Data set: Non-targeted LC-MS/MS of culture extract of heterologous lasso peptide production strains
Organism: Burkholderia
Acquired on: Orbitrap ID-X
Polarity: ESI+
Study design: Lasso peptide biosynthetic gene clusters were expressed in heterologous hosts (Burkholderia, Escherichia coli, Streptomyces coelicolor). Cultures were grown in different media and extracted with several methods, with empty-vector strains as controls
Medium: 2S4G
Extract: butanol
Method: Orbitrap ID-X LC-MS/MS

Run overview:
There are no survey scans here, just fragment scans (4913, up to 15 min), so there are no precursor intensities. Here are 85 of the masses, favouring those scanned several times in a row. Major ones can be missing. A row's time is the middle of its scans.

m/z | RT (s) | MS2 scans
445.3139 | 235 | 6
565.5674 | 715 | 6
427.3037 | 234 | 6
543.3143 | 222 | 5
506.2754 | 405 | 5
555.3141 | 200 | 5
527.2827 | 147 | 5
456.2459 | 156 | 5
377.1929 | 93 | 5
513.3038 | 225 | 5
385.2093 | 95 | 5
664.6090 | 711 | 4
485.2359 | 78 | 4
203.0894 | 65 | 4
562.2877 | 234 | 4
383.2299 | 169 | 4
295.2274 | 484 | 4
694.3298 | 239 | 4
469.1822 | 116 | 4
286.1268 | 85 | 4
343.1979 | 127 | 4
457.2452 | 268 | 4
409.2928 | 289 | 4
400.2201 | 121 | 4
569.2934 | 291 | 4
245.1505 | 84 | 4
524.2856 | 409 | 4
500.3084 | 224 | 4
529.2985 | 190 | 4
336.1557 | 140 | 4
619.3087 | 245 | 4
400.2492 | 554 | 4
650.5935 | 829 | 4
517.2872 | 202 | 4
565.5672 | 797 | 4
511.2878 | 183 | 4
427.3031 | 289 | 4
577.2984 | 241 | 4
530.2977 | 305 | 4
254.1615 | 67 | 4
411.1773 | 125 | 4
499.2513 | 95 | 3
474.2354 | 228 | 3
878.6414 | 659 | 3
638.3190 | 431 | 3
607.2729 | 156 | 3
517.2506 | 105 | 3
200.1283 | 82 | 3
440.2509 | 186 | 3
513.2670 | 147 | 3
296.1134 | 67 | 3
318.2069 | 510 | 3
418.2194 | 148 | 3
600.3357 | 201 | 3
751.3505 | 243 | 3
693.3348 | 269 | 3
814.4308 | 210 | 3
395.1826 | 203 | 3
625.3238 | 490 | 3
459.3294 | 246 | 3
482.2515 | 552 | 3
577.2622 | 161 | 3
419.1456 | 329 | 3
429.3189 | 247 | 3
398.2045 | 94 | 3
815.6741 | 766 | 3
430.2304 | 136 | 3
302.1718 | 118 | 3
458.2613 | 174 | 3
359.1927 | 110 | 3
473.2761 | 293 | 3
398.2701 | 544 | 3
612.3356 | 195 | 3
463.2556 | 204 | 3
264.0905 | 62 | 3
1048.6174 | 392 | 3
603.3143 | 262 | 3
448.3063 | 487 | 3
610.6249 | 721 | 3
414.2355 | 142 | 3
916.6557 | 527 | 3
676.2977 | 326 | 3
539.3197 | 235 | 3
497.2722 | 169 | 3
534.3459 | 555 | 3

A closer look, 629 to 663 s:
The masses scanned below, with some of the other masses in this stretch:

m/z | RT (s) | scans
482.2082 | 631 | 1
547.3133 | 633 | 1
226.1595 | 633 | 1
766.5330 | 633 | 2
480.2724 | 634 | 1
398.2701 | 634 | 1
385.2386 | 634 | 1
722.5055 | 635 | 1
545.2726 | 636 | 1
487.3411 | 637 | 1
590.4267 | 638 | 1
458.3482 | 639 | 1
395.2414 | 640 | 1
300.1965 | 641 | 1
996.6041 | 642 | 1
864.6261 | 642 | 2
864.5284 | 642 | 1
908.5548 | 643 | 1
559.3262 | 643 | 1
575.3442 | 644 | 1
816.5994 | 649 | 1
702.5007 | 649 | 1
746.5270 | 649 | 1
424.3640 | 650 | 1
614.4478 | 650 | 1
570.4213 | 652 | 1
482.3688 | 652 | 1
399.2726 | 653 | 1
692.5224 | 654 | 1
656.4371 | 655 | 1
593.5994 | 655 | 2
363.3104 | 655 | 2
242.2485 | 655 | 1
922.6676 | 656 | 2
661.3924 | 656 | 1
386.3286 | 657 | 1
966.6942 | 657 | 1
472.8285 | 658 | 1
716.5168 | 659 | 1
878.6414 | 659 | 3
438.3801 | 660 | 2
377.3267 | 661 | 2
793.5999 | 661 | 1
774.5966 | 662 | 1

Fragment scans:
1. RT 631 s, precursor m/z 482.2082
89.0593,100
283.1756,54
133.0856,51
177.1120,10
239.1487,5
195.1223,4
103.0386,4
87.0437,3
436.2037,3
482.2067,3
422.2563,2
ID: Candidate ion formulas, none certain: C16H36NO15+, score 0.76. If C16H36NO15+: assigned ions: 283.1756 C12H27O7+, 239.1487 C10H23O6+, 195.1223 C8H19O5+, 177.1120 C8H17O4+, 133.0856 C6H13O3+, 89.0593 C4H9O2+. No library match.

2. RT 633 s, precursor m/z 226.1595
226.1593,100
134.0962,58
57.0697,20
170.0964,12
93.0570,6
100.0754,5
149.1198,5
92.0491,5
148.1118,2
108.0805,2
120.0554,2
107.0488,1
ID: Ion formula C16H20N+; adduct and structure open. Likely class: Benzene and substituted derivatives.
Fragment ions:
  57.0697 C4H9+ (loss of C12H11N)
  92.0491 C6H6N+ (loss of C10H14)
  93.0570 C6H7N+•
  134.0962 C9H12N+ (loss of C7H8)
  170.0964 C12H12N+ (loss of C4H8)
  226.1593 C16H20N+ (precursor)

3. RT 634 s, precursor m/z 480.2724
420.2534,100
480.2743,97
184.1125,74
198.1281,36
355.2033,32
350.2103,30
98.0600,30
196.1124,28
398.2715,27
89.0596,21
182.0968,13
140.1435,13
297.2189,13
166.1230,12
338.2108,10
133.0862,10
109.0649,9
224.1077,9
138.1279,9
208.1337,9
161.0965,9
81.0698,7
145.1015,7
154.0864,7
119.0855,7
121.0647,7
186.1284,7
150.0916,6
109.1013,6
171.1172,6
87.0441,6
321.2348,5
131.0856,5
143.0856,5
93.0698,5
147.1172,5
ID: Likely formula C27H39NO5 ([M+Na]+, ion C27H39NNaO5+). This scan alone may not settle the call.
Fragment ions:
  81.0698 C6H9+
  87.0441 C4H7O2+
  93.0698 C7H9+
  98.0600 C5H8NO+
  109.0649 C7H9O+
  109.1013 C8H13+
  119.0855 C9H11+
  121.0647 C8H9O+
  131.0856 C10H11+
  138.1279 C9H16N+
  140.1435 C9H18N+
  143.0856 C11H11+
  145.1015 C11H13+
  147.1172 C11H15+
  150.0916 C9H12NO+
  154.0864 C8H12NO2+
  161.0965 C11H13O+
  166.1230 C10H16NO+
  171.1172 C13H15+
  182.0968 C13H12N+
  184.1125 C13H14N+
  186.1284 C13H16N+
  196.1124 C14H14N+
  198.1281 C14H16N+
  208.1337 C12H18NO2+
  224.1077 C15H14NO+
  297.2189 C19H30NaO+ (loss of C8H9NO4)
  338.2108 C22H28NO2+ (loss of C5H11NaO3)
  420.2534 C27H34NO3+
  480.2743 C27H39NNaO5+ (precursor)

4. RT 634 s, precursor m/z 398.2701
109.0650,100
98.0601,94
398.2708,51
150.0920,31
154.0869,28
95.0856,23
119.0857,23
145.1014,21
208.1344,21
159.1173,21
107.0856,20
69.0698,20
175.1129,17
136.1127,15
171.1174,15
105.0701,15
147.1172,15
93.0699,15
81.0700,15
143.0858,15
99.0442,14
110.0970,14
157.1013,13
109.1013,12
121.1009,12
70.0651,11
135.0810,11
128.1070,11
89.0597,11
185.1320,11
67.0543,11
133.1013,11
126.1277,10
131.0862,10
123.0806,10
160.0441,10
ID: Tentative composition C25H36NO3+.
Fragment ions:
  67.0543 C5H7+
  69.0698 C5H9+
  70.0651 C4H8N+
  81.0700 C6H9+
  93.0699 C7H9+
  95.0856 C7H11+
  98.0601 C5H8NO+
  99.0442 C5H7O2+
  105.0701 C8H9+
  107.0856 C8H11+
  109.0650 C7H9O+
  109.1013 C8H13+
  110.0970 C7H12N+
  119.0857 C9H11+
  121.1009 C9H13+
  123.0806 C8H11O+
  126.1277 C8H16N+
  128.1070 C7H14NO+
  131.0862 C10H11+
  133.1013 C10H13+
  135.0810 C9H11O+
  136.1127 C9H14N+
  143.0858 C11H11+
  145.1014 C11H13+
  147.1172 C11H15+
  150.0920 C9H12NO+
  154.0869 C8H12NO2+
  157.1013 C12H13+
  159.1173 C12H15+
  171.1174 C13H15+
  185.1320 C14H17+
  398.2708 C25H36NO3+ (precursor)

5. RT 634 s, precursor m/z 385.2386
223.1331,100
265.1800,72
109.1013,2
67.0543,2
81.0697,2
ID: Candidate ion formulas, none certain: C24H33O4+, score 0.69. If C24H33O4+: fragment formulas: 265.1800 C16H25O3+, 223.1331 C13H19O3+. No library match.

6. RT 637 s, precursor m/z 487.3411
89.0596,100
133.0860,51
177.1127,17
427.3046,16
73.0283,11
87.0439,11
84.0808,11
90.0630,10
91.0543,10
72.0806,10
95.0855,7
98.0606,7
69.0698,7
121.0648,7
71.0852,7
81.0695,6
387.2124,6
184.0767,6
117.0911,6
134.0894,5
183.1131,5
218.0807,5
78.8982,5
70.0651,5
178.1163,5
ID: Small ions: 133.0860 C6H13O3+, 121.0648 C8H9O+, 117.0911 C6H13O2+, 98.0606 C5H8NO+, 95.0855 C7H11+, 91.0543 C7H7+, 89.0596 C4H9O2+, 87.0439 C4H7O2+, 84.0808 C5H10N+, 81.0695 C6H9+, 73.0283 C3H5O2+, 72.0806 C4H10N+, 71.0852 C5H11+, 69.0698 C5H9+. Possible markers: 133.0860 (polyethylene glycol unit), 89.0596 (polyethylene glycol unit). No confident formula. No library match.

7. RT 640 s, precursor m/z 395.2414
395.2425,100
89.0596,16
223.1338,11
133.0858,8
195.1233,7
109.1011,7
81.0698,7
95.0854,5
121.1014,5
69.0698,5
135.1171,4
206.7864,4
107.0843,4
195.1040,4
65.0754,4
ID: Small ions: 135.1171 C10H15+, 133.0858 C6H13O3+, 121.1014 C9H13+, 109.1011 C8H13+, 95.0854 C7H11+, 89.0596 C4H9O2+, 81.0698 C6H9+, 69.0698 C5H9+. Possible markers: 133.0858 (polyethylene glycol unit), 89.0596 (polyethylene glycol unit). No confident formula. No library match.

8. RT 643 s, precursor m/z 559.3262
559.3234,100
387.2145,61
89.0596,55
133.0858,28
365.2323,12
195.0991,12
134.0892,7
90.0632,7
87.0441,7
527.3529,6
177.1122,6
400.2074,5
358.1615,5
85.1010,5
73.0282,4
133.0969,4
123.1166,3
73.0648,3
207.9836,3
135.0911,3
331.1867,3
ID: Tentative composition C30H48NaO8+.
Fragment ions:
  73.0282 C3H5O2+
  73.0648 C4H9O+
  85.1010 C6H13+
  87.0441 C4H7O2+
  123.1166 C9H15+
  195.0991 C9H16NaO3+
  365.2323 C21H33O5+ (loss of C9H15NaO3)
  387.2145 C21H32NaO5+ (loss of C9H16O3)
  559.3234 C30H48NaO8+ (precursor)

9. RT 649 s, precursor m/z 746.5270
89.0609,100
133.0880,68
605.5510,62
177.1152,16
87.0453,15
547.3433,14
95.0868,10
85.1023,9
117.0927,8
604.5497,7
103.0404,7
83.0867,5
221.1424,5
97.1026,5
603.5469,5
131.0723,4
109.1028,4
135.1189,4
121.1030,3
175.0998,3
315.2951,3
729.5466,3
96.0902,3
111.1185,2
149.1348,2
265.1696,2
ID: Tentative composition C36H76NO14+. The call may need more than this one scan.

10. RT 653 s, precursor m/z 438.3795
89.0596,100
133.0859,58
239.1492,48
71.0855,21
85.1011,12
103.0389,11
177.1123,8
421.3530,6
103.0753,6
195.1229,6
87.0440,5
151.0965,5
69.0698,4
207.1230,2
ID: Likely formula C23H48O6 ([M+NH4]+, ion C23H52NO6+). Likely class: Organooxygen compounds.
Fragment ions:
  71.0855 C5H11+
  85.1011 C6H13+
  87.0440 C4H7O2+
  103.0389 C4H7O3+
  103.0753 C5H11O2+
  151.0965 C6H15O4+
  195.1229 C8H19O5+
  239.1492 C10H23O6+ (loss of C13H29N)
  421.3530 C23H49O6+ (loss of NH3)

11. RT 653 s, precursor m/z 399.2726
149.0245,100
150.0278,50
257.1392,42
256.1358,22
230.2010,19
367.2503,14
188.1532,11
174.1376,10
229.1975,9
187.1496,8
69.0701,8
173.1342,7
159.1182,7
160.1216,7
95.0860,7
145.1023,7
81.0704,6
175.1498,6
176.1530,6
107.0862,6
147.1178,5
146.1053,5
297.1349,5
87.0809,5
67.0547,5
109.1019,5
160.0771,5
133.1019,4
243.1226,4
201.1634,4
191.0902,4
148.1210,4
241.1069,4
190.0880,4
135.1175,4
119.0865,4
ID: Tentative composition C20H40NaO6+. This scan alone may not settle the call.

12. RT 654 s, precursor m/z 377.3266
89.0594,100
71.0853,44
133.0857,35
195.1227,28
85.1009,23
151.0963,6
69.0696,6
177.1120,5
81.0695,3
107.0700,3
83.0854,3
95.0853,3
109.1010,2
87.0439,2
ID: [M+H]+ of C21H44O5; a weak lead is 2-[2-[2-(2-tridecoxyethoxy)ethoxy]ethoxy]ethanol, CCCCCCCCCCCCCOCCOCCOCCOCCO or something close to it. Likely class: Organooxygen compounds.
Fragment ions:
  69.0696 C5H9+
  71.0853 C5H11+
  85.1009 C6H13+
  151.0963 C6H15O4+
  195.1227 C8H19O5+ (loss of C13H26)

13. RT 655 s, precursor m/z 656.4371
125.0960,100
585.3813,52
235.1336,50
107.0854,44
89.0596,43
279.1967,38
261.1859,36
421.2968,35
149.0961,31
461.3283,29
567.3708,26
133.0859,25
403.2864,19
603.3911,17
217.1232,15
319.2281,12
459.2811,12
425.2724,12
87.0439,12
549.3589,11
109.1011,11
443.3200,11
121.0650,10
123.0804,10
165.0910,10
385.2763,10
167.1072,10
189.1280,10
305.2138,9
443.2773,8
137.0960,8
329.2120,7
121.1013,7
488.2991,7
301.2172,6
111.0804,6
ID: Likely formula C35H58O10 ([M+NH4]+, ion C35H62NO10+).
Fragment ions:
  87.0439 C4H7O2+
  107.0854 C8H11+
  109.1011 C8H13+
  111.0804 C7H11O+
  121.0650 C8H9O+
  121.1013 C9H13+
  123.0804 C8H11O+
  125.0960 C8H13O+
  137.0960 C9H13O+
  149.0961 C10H13O+
  165.0910 C10H13O2+
  167.1072 C10H15O2+
  189.1280 C13H17O+
  217.1232 C14H17O2+
  235.1336 C14H19O3+
  261.1859 C17H25O2+
  279.1967 C17H27O3+
  301.2172 C20H29O2+
  319.2281 C20H31O3+
  329.2120 C21H29O3+
  421.2968 C25H41O5+
  459.2811 C23H41NO8+•
  603.3911 C35H55O8+ (loss of 2 H2O + NH3)

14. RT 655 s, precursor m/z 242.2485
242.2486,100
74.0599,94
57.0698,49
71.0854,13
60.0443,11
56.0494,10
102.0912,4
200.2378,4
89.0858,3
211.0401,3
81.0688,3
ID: Likely formula C15H31NO ([M+H]+, ion C15H32NO+).
Fragment ions:
  56.0494 C3H6N+ (loss of C12H26O)
  57.0698 C4H9+ (loss of C11H23NO)
  60.0443 C2H6NO+ (loss of C13H26)
  71.0854 C5H11+ (loss of C10H21NO)
  74.0599 C3H8NO+ (loss of C12H24)
  102.0912 C5H12NO+ (loss of C10H20)
  242.2486 C15H32NO+ (precursor)
Possible structures for C15H31NO [M+H]+ (probability):
  N-dodecyl-N-methylacetamide, CCCCCCCCCCCCN(C)C(C)=O, p=0.24
  N-tridecylacetamide, CCCCCCCCCCCCCNC(C)=O, p=0.08
  none of these, p=0.68

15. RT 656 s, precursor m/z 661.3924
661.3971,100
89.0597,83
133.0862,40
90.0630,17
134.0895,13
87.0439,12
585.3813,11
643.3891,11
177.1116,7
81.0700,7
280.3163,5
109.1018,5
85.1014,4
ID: Comes out with scan 13, and together they fit one molecule, C35H58O10, as [M+NH4]+ there and [M+Na]+ here. Without that clue: Small ions: 133.0862 C6H13O3+, 109.1018 C8H13+, 89.0597 C4H9O2+, 87.0439 C4H7O2+, 81.0700 C6H9+. Possible markers: 133.0862 (polyethylene glycol unit), 89.0597 (polyethylene glycol unit). No confident formula. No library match.

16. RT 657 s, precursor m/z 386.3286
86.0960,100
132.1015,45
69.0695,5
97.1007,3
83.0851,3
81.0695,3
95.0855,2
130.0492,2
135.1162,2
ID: Ion formula C22H44NO4+; adduct and structure open. Likely class: Carboxylic acids and derivatives.
Fragment ions:
  69.0695 C5H9+
  86.0960 C5H12N+
  132.1015 C6H14NO2+

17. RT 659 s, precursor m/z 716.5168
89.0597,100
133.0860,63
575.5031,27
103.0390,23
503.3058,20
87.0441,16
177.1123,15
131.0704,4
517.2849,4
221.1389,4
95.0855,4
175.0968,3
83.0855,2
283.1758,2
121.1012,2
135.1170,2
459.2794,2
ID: Likely formula C35H70O13 ([M+NH4]+, ion C35H74NO13+). Likely class: Carboxylic acids and derivatives.
Fragment ions:
  87.0441 C4H7O2+
  89.0597 C4H9O2+
  95.0855 C7H11+
  103.0390 C4H7O3+
  131.0704 C6H11O3+
  133.0860 C6H13O3+
  177.1123 C8H17O4+
  221.1389 C10H21O5+
  503.3058 C22H47O12+
  517.2849 C22H45O13+ (loss of C13H29N)
Possible structures for C35H70O13 [M+NH4]+ (probability):
  CCCCCCCCCCCCCOCCOCCOCCOCCOCCOCCOCCOCCOCCOCCOCC(=O)O, p=0.23
  CCCCCCCCCOCCOCCOCCOCCOCCOCCOCCOCCOCCOCCOCC(=O)OC(C)(C)C (in silico), p=0.05
  none of these, p=0.72

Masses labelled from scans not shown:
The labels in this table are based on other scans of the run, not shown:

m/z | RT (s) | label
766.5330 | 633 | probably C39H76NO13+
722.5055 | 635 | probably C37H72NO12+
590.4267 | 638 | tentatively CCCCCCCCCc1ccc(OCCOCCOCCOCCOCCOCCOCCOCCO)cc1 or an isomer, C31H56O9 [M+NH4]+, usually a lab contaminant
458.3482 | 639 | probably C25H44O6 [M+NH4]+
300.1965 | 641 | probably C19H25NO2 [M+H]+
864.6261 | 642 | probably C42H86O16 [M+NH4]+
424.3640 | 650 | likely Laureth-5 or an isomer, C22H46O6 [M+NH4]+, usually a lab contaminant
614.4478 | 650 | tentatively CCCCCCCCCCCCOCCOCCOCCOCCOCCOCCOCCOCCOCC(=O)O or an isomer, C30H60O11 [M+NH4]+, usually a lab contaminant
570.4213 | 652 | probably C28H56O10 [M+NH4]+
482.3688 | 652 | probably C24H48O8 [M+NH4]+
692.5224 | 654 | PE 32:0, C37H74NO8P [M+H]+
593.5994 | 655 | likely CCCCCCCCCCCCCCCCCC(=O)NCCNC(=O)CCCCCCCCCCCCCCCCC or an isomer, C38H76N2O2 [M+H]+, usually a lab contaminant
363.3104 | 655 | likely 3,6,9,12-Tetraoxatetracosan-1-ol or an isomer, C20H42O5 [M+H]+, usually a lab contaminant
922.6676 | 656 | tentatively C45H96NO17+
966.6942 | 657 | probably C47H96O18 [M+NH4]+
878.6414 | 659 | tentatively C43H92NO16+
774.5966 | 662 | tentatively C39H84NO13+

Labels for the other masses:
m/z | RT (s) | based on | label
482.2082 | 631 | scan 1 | unassigned
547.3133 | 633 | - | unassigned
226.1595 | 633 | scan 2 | C16H20N+
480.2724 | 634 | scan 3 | probably C27H39NO5 [M+Na]+
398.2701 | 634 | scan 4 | tentatively C25H36NO3+
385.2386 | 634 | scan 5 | unassigned
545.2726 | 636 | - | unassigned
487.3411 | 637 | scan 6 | unassigned
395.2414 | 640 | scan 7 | unassigned
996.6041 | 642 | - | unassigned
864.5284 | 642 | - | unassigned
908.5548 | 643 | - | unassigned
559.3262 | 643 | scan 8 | tentatively C30H48NaO8+
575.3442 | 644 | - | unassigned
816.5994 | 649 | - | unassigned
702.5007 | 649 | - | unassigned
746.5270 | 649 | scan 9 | tentatively C36H76NO14+
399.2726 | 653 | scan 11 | tentatively C20H40NaO6+
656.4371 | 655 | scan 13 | probably C35H58O10 [M+NH4]+
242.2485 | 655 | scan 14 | probably C15H31NO [M+H]+
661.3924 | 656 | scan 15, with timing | probably [M+Na]+ of the molecule that gives 656.4371 (C35H58O10)
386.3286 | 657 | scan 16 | C22H44NO4+
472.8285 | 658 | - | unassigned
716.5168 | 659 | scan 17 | probably C35H70O13 [M+NH4]+
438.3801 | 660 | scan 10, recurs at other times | probably C23H48O6 [M+NH4]+ (perhaps background, or a peak's tail)
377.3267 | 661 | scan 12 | tentatively 2-[2-[2-(2-tridecoxyethoxy)ethoxy]ethoxy]ethanol or an isomer, C21H44O5 [M+H]+, usually a lab contaminant
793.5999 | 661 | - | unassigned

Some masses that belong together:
- At 655 s, 2 masses probably come from one molecule, C35H58O10: 656.4371 [M+NH4]+ and 661.3924 [M+Na]+.